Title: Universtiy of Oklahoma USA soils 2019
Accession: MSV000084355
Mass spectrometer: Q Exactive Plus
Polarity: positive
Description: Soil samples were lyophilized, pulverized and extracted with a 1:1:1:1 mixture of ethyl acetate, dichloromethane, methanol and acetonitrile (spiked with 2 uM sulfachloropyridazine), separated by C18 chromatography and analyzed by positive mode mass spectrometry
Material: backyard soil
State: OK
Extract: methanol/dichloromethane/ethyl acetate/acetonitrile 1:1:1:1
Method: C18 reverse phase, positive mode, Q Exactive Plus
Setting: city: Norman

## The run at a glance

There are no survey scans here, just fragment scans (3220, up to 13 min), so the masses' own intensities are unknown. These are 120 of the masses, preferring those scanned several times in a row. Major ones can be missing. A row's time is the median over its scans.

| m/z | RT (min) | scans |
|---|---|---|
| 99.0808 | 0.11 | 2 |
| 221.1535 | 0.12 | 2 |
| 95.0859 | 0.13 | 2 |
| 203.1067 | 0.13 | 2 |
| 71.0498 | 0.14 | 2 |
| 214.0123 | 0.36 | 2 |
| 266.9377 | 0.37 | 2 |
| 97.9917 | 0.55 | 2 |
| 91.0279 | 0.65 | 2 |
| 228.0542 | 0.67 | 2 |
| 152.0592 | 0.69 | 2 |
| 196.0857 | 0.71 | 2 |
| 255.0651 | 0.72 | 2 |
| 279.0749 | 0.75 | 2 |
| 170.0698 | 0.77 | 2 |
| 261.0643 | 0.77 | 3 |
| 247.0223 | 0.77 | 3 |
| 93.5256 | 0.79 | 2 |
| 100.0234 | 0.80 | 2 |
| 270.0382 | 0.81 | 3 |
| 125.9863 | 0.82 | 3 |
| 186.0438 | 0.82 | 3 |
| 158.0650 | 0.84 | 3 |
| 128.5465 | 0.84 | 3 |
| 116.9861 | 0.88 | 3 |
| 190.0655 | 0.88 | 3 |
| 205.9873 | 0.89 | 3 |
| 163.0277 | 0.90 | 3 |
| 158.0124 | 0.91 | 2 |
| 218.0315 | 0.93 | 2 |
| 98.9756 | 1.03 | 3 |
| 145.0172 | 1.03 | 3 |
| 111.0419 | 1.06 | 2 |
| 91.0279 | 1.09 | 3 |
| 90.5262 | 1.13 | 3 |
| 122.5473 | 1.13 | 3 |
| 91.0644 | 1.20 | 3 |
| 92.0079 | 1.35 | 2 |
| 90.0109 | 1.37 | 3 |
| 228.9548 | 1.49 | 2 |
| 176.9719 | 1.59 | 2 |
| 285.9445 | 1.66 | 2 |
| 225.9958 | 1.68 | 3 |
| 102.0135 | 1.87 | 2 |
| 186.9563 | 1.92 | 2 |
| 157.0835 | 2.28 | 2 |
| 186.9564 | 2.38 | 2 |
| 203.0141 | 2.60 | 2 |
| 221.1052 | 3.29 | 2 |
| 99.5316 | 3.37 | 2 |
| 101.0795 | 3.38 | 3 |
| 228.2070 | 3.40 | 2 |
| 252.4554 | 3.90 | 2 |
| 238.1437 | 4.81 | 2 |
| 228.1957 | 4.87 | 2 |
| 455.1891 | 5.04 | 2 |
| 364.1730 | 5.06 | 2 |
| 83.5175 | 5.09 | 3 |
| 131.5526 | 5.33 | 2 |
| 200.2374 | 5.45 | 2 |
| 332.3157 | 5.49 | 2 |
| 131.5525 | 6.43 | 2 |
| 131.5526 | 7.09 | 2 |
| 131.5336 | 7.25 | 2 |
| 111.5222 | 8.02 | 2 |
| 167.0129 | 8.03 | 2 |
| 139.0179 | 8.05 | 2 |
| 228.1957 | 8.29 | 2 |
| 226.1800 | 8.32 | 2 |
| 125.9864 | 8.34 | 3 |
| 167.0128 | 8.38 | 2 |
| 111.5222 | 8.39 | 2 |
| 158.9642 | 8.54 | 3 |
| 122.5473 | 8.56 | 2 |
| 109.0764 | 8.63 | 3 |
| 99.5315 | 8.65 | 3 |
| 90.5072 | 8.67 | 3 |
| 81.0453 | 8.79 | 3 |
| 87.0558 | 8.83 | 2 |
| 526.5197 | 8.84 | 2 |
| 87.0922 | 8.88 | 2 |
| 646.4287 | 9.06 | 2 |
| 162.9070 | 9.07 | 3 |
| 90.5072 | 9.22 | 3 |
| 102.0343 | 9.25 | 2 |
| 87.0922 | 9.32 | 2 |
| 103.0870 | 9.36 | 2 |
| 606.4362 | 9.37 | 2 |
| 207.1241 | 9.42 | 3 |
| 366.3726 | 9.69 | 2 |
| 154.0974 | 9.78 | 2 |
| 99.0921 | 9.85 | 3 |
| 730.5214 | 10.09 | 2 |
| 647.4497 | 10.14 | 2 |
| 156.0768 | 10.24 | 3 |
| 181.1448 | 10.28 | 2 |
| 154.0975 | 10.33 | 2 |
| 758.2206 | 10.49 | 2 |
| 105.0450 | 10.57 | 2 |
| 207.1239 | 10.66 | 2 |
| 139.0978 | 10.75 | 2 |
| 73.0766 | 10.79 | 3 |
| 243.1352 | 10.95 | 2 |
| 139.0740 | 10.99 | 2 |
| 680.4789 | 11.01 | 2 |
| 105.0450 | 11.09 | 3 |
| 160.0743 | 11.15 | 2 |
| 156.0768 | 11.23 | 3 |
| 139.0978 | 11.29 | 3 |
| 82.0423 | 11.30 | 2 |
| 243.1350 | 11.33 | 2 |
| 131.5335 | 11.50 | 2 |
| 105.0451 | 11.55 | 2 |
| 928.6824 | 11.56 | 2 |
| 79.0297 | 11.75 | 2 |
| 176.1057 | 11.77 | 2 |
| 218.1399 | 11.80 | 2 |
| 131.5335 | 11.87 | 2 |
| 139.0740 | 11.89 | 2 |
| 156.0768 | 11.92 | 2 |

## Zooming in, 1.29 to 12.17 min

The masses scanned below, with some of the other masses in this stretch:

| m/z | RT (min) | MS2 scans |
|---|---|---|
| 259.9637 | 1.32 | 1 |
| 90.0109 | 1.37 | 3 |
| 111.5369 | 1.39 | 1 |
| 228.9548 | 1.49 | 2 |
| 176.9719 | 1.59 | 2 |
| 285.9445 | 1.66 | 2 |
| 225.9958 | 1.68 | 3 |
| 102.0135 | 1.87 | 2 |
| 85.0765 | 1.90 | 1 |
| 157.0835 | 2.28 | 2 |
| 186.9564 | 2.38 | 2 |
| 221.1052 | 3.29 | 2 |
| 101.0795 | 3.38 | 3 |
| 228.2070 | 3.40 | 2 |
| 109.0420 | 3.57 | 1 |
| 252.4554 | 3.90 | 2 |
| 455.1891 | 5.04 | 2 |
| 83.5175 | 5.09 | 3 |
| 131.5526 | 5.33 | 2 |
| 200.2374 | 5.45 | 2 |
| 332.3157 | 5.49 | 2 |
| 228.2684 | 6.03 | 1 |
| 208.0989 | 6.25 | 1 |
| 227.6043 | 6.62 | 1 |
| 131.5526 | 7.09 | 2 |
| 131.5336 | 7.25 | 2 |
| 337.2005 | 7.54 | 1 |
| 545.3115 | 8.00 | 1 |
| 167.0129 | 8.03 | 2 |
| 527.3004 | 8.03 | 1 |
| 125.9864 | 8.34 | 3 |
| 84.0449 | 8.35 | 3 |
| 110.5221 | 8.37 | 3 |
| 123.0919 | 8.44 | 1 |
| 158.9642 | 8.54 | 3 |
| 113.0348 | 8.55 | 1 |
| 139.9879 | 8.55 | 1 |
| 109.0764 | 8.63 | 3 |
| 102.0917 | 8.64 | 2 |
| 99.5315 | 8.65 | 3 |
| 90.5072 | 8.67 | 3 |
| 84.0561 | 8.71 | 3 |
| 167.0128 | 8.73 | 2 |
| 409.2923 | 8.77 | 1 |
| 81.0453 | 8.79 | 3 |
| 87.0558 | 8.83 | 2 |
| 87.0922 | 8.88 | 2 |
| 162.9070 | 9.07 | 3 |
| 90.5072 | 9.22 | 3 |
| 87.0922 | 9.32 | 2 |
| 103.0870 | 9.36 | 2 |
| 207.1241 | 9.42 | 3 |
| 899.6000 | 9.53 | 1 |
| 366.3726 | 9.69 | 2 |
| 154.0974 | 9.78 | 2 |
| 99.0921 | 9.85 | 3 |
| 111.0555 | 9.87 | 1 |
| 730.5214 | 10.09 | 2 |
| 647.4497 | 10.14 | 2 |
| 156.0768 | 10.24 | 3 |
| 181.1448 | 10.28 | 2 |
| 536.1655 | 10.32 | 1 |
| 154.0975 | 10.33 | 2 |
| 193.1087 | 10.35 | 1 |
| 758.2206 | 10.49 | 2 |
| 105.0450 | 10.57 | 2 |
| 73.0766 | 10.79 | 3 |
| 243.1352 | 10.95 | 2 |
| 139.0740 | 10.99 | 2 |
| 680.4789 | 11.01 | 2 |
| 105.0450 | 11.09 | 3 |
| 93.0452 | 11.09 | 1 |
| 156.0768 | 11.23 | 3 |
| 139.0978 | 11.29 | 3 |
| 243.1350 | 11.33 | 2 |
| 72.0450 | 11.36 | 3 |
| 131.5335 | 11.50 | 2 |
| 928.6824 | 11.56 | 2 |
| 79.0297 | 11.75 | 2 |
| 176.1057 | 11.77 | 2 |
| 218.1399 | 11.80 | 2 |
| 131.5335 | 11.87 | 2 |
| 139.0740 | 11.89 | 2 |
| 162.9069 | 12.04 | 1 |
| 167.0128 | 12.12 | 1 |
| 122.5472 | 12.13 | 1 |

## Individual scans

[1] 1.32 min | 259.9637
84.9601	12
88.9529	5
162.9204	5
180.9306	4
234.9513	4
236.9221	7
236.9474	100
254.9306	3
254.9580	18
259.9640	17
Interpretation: Reads as inorganic or metal-containing ion.

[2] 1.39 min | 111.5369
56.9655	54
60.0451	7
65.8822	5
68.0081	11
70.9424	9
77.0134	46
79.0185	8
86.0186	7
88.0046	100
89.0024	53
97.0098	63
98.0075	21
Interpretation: Formula: undetermined. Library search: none.

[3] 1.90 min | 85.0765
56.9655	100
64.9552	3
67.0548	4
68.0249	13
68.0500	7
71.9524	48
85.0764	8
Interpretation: Ion formula probably C4H9N2+. This spectrum alone may not be enough to confirm it.

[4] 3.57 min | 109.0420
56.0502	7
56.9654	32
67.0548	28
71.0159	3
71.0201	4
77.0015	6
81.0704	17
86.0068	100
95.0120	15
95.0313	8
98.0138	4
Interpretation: Formula: undetermined. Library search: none.

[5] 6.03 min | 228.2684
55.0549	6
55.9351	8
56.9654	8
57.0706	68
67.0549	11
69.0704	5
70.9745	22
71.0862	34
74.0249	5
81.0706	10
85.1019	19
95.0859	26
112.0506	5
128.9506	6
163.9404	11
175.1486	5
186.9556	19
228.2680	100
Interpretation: Composition C15H34N+; not identified further. A better scan would help confirm this.
Peaks:
228.2680 precursor
85.1019 C6H13+
71.0862 C5H11+
69.0704 C5H9+
57.0706 C4H9+
55.0549 C4H7+

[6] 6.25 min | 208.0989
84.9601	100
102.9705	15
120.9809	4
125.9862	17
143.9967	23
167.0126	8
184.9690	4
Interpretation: Likely calcium adduct ion: CaC5H18N3O3+.

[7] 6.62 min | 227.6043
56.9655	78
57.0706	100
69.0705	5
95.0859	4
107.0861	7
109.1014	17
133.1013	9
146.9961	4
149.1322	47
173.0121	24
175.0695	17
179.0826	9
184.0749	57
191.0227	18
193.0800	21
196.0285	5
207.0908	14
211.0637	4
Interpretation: Formula: undetermined. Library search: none.

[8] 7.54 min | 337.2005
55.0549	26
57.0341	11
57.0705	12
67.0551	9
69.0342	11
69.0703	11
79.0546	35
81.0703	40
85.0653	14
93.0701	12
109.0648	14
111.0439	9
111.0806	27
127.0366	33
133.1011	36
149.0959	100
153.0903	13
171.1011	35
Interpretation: C19H29O5+; most likely C19H28O5 as [M+H]+. No structure assigned. A better scan would help confirm this.
Peaks:
171.1011 C9H15O3+
153.0903 C9H13O2+
149.0959 C10H13O+
133.1011 C10H13+
111.0806 C7H11O+
111.0439 C6H7O2+
109.0648 C7H9O+
93.0701 C7H9+
85.0653 C5H9O+
81.0703 C6H9+
79.0546 C6H7+
69.0703 C5H9+
69.0342 C4H5O+
67.0551 C5H7+
57.0705 C4H9+
57.0341 C3H5O+
55.0549 C4H7+

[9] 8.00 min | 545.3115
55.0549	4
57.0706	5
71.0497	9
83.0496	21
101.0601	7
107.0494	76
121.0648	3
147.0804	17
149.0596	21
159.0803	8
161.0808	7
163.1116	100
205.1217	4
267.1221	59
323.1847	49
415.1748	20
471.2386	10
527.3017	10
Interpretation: [M+H]+ of C31H44O8, probably CC(C)(C)c1cc(CCC(=O)OCC(CO)(CO)COC(=O)CCc2ccc(O)c(C(C)(C)C)c2)ccc1O. Likely class: Benzene and substituted derivatives.
Ranked candidates for C31H44O8 [M+H]+:
0.72 CC(C)(C)c1cc(CCC(=O)OCC(CO)(CO)COC(=O)CCc2ccc(O)c(C(C)(C)C)c2)ccc1O
0.28 none of these
Peaks:
527.3017 C31H43O7+ loss of H2O
471.2386 C27H35O7+ loss of C4H10O
415.1748 C23H27O7+
323.1847 C18H27O5+
267.1221 C14H19O5+
163.1116 C11H15O+
161.0808 C7H13O4+
159.0803 C11H11O+
149.0596 C9H9O2+
147.0804 C10H11O+
107.0494 C7H7O+ hydroxybenzyl
101.0601 C5H9O2+
83.0496 C5H7O+
71.0497 C4H7O+
57.0706 C4H9+
55.0549 C4H7+

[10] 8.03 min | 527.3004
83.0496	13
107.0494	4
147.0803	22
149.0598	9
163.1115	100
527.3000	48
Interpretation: Elutes with scan 9, and together they fit one molecule, C31H44O8, as [M+H]+ there and [M+H-H2O]+ here. The ion is then C31H43O7+.
Peaks:
527.3000 precursor
163.1115 C11H15O+
149.0598 C9H9O2+
147.0803 C10H11O+
83.0496 C5H7O+

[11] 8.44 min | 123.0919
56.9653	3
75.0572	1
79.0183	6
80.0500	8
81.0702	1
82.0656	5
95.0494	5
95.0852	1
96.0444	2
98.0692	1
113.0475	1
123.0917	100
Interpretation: Composition C7H11N2+; not identified further. A better scan would help confirm this.

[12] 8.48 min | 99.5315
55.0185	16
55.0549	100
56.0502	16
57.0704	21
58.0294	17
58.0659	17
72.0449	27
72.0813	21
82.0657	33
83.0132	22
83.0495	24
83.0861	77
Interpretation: Formula: undetermined. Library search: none.

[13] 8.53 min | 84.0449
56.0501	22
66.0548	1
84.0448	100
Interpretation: Composition C4H6NO+; not identified further. A better scan would help confirm this.
Peaks:
84.0448 precursor
56.0501 C3H6N+ loss of CO

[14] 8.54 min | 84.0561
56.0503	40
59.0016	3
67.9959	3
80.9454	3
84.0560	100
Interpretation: C3H6N3+; most likely C3H5N3 as [M+H]+. No structure assigned.

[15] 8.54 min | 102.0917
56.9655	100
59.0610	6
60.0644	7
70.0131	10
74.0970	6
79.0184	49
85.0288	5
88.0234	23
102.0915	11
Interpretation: Ion formula probably C5H12NO+. May be an in-source fragment. Some main peaks are unassigned, so the spectrum may be mixed.

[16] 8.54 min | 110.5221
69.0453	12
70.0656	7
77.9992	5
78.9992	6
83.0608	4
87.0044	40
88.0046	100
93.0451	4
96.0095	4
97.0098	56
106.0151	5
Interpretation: Formula: undetermined. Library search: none.

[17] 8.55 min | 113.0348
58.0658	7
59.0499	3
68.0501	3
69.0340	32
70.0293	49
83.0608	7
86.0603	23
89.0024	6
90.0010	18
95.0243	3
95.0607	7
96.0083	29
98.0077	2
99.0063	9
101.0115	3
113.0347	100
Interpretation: [M+H]+ of C4H4N2O2; best candidate, uncertain: Uracil, O=c1cc[nH]c(=O)[nH]1.

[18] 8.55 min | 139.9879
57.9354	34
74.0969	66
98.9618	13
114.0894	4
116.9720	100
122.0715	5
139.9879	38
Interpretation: Reads as inorganic or metal-containing ion. A better scan would help confirm this.

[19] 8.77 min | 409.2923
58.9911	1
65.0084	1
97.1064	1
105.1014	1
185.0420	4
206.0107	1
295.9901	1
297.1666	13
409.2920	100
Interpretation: Ion formula probably C22H42NaO5+. Likely class: Fatty Acyls.
Ranked candidates for C22H42O5 [M+Na]+:
0.12 CCCCCCC(C)OC(=O)CCCC(O)C(=O)OC(C)CCCCCC (in silico)
0.88 none of these
Peaks:
409.2920 precursor
297.1666 C14H26NaO5+
185.0420 C6H10NaO5+

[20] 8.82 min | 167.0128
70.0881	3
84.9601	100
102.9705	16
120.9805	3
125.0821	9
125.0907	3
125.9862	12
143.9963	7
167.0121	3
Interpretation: Reads as inorganic or metal-containing ion.

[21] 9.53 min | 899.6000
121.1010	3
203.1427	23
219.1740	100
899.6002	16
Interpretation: Ion formula probably C56H83O9+. Another ion of the same compound would help confirm this.
Peaks:
899.6002 precursor
219.1740 C15H23O+
203.1427 C14H19O+

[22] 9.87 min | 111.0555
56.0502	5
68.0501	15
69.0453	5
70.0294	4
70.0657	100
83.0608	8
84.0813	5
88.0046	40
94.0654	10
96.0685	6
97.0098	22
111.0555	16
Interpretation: Ion formula probably C5H7N2O+. Another ion of the same compound would help confirm this.

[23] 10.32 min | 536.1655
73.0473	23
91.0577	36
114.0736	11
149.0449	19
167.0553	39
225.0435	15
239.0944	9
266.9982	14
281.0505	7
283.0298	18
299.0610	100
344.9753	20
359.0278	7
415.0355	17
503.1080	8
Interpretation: Reads as siloxane background ion.

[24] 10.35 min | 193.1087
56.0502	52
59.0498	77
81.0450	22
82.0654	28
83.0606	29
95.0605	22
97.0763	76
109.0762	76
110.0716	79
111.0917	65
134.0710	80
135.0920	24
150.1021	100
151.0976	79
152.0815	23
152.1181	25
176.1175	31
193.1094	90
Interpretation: Ion formula probably C9H13N4O+. Another ion of the same compound would help confirm this.
Peaks:
193.1094 precursor
152.0815 C7H10N3O+ loss of C2H3N
151.0976 C7H11N4+ loss of C2H2O
150.1021 C8H12N3+ loss of HNCO
135.0920 C8H11N2+ loss of CH2N2O
134.0710 C7H8N3+ loss of C2H5NO
111.0917 C6H11N2+ loss of C3H2N2O
110.0716 C5H8N3+ loss of C4H5NO
109.0762 C6H9N2+ loss of C3H4N2O
97.0763 C5H9N2+ loss of C4H4N2O
95.0605 C5H7N2+ loss of C4H6N2O
83.0606 C4H7N2+
82.0654 C5H8N+
81.0450 C4H5N2+
59.0498 C3H7O+
56.0502 C3H6N+

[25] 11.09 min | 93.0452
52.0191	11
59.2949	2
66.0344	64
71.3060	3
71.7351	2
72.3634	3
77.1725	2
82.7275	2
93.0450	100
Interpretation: C5H5N2+; most likely C5H4N2 as [M+H]+. No structure assigned.
Peaks:
93.0450 precursor
66.0344 C4H4N+ loss of HCN
52.0191 C3H2N+ loss of C2H3N

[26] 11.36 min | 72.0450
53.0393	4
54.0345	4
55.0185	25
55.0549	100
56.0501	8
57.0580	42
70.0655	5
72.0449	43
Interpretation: Composition C3H6NO+; not identified further. May be an in-source fragment.

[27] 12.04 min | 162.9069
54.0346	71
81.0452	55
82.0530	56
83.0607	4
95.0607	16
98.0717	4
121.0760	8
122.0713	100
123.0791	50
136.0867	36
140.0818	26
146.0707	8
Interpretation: Formula: undetermined. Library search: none.

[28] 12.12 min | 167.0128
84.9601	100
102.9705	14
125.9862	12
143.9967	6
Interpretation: Likely calcium adduct ion: CaC5H7N2O2+.

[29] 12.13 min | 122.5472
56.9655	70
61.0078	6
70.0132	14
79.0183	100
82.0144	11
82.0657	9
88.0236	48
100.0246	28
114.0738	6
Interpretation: Formula: undetermined. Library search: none.

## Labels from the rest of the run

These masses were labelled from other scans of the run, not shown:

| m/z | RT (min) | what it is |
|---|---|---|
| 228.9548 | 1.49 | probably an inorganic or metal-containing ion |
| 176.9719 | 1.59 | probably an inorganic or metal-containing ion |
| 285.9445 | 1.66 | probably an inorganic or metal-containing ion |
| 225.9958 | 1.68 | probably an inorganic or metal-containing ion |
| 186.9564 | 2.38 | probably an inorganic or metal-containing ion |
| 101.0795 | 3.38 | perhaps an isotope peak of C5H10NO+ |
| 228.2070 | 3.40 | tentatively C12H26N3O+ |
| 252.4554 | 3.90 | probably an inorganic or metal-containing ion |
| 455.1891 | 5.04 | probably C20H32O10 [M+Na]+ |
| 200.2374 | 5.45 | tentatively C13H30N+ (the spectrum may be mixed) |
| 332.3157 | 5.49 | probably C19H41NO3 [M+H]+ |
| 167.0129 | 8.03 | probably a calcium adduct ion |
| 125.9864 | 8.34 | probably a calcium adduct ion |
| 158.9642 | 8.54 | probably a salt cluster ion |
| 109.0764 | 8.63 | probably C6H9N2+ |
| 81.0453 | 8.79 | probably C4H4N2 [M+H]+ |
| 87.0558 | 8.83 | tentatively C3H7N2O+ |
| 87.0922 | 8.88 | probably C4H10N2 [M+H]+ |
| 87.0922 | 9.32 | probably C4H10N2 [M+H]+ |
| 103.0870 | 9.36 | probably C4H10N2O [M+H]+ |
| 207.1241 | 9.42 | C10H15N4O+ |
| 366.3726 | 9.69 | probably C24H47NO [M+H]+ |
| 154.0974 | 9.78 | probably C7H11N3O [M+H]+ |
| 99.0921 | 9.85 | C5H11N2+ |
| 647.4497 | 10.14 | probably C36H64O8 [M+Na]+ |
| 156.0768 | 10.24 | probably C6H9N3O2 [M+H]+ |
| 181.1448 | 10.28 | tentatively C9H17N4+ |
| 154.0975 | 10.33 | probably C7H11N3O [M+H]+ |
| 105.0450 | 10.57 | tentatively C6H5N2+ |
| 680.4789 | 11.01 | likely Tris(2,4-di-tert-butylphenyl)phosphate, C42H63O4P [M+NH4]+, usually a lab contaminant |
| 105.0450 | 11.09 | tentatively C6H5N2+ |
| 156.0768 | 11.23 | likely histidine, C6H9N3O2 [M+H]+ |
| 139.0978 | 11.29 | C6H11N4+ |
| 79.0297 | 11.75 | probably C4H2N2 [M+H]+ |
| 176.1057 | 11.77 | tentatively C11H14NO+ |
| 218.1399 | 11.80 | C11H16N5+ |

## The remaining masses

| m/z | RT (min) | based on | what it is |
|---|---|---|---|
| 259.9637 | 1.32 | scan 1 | probably an inorganic or metal-containing ion |
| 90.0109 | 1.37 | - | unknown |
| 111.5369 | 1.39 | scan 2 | unknown |
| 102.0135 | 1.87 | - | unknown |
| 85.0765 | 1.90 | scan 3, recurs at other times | tentatively C4H9N2+ (perhaps background, or a peak's tail) |
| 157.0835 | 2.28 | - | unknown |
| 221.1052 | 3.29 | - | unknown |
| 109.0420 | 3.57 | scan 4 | unknown |
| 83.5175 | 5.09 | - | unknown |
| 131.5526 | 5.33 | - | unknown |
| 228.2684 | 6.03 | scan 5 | probably C15H34N+ |
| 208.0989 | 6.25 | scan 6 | probably a calcium adduct ion |
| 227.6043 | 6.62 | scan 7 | unknown |
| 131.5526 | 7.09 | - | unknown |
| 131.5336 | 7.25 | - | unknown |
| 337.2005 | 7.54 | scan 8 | probably C19H28O5 [M+H]+ |
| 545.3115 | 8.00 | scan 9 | likely CC(C)(C)c1cc(CCC(=O)OCC(CO)(CO)COC(=O)CCc2ccc(O)c(C(C)(C)C)c2)ccc1O, C31H44O8 [M+H]+, usually a lab contaminant |
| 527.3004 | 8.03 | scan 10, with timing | probably [M+H-H2O]+ of the molecule that gives 545.3115 (C31H44O8), usually a lab contaminant |
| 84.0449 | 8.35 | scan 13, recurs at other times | probably C4H6NO+ (perhaps background, or a peak's tail) |
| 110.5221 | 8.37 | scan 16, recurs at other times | unknown (perhaps background, or a peak's tail) |
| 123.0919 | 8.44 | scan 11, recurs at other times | probably C7H11N2+ (perhaps background, or a peak's tail) |
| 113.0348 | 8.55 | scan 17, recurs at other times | tentatively Uracil, C4H4N2O2 [M+H]+ (perhaps background, or a peak's tail) |
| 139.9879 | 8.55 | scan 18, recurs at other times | probably an inorganic or metal-containing ion (perhaps background, or a peak's tail) |
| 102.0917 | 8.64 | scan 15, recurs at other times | tentatively C5H12NO+ (the spectrum may be mixed) (perhaps background, or a peak's tail) |
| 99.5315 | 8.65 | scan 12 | unknown |
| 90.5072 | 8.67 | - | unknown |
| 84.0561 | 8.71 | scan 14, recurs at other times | probably C3H5N3 [M+H]+ (perhaps background, or a peak's tail) |
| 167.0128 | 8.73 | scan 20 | probably an inorganic or metal-containing ion |
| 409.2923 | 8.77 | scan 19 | tentatively C22H42NaO5+ |
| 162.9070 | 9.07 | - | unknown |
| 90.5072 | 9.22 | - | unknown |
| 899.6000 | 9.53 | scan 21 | tentatively C56H83O9+ |
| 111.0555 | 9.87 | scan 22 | tentatively C5H7N2O+ |
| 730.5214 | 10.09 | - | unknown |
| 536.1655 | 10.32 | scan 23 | probably a siloxane background ion |
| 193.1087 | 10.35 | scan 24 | tentatively C9H13N4O+ |
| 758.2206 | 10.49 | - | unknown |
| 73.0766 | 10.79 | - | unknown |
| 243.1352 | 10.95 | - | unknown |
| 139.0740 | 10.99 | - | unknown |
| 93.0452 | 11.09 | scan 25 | probably C5H4N2 [M+H]+ |
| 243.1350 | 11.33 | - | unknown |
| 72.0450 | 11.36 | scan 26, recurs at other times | probably C3H6NO+ (perhaps background, or a peak's tail) |
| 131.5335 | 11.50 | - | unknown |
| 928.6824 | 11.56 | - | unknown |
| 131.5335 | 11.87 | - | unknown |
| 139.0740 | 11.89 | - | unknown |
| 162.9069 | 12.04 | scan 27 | unknown |
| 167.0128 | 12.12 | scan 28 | probably a calcium adduct ion |
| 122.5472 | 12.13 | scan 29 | unknown |

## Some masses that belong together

- At 8.00 min, 2 masses probably come from one molecule, likely CC(C)(C)c1cc(CCC(=O)OCC(CO)(CO)COC(=O)CCc2ccc(O)c(C(C)(C)C)c2)ccc1O (C31H44O8), usually a lab contaminant: 545.3115 [M+H]+ and 527.3004 [M+H-H2O]+.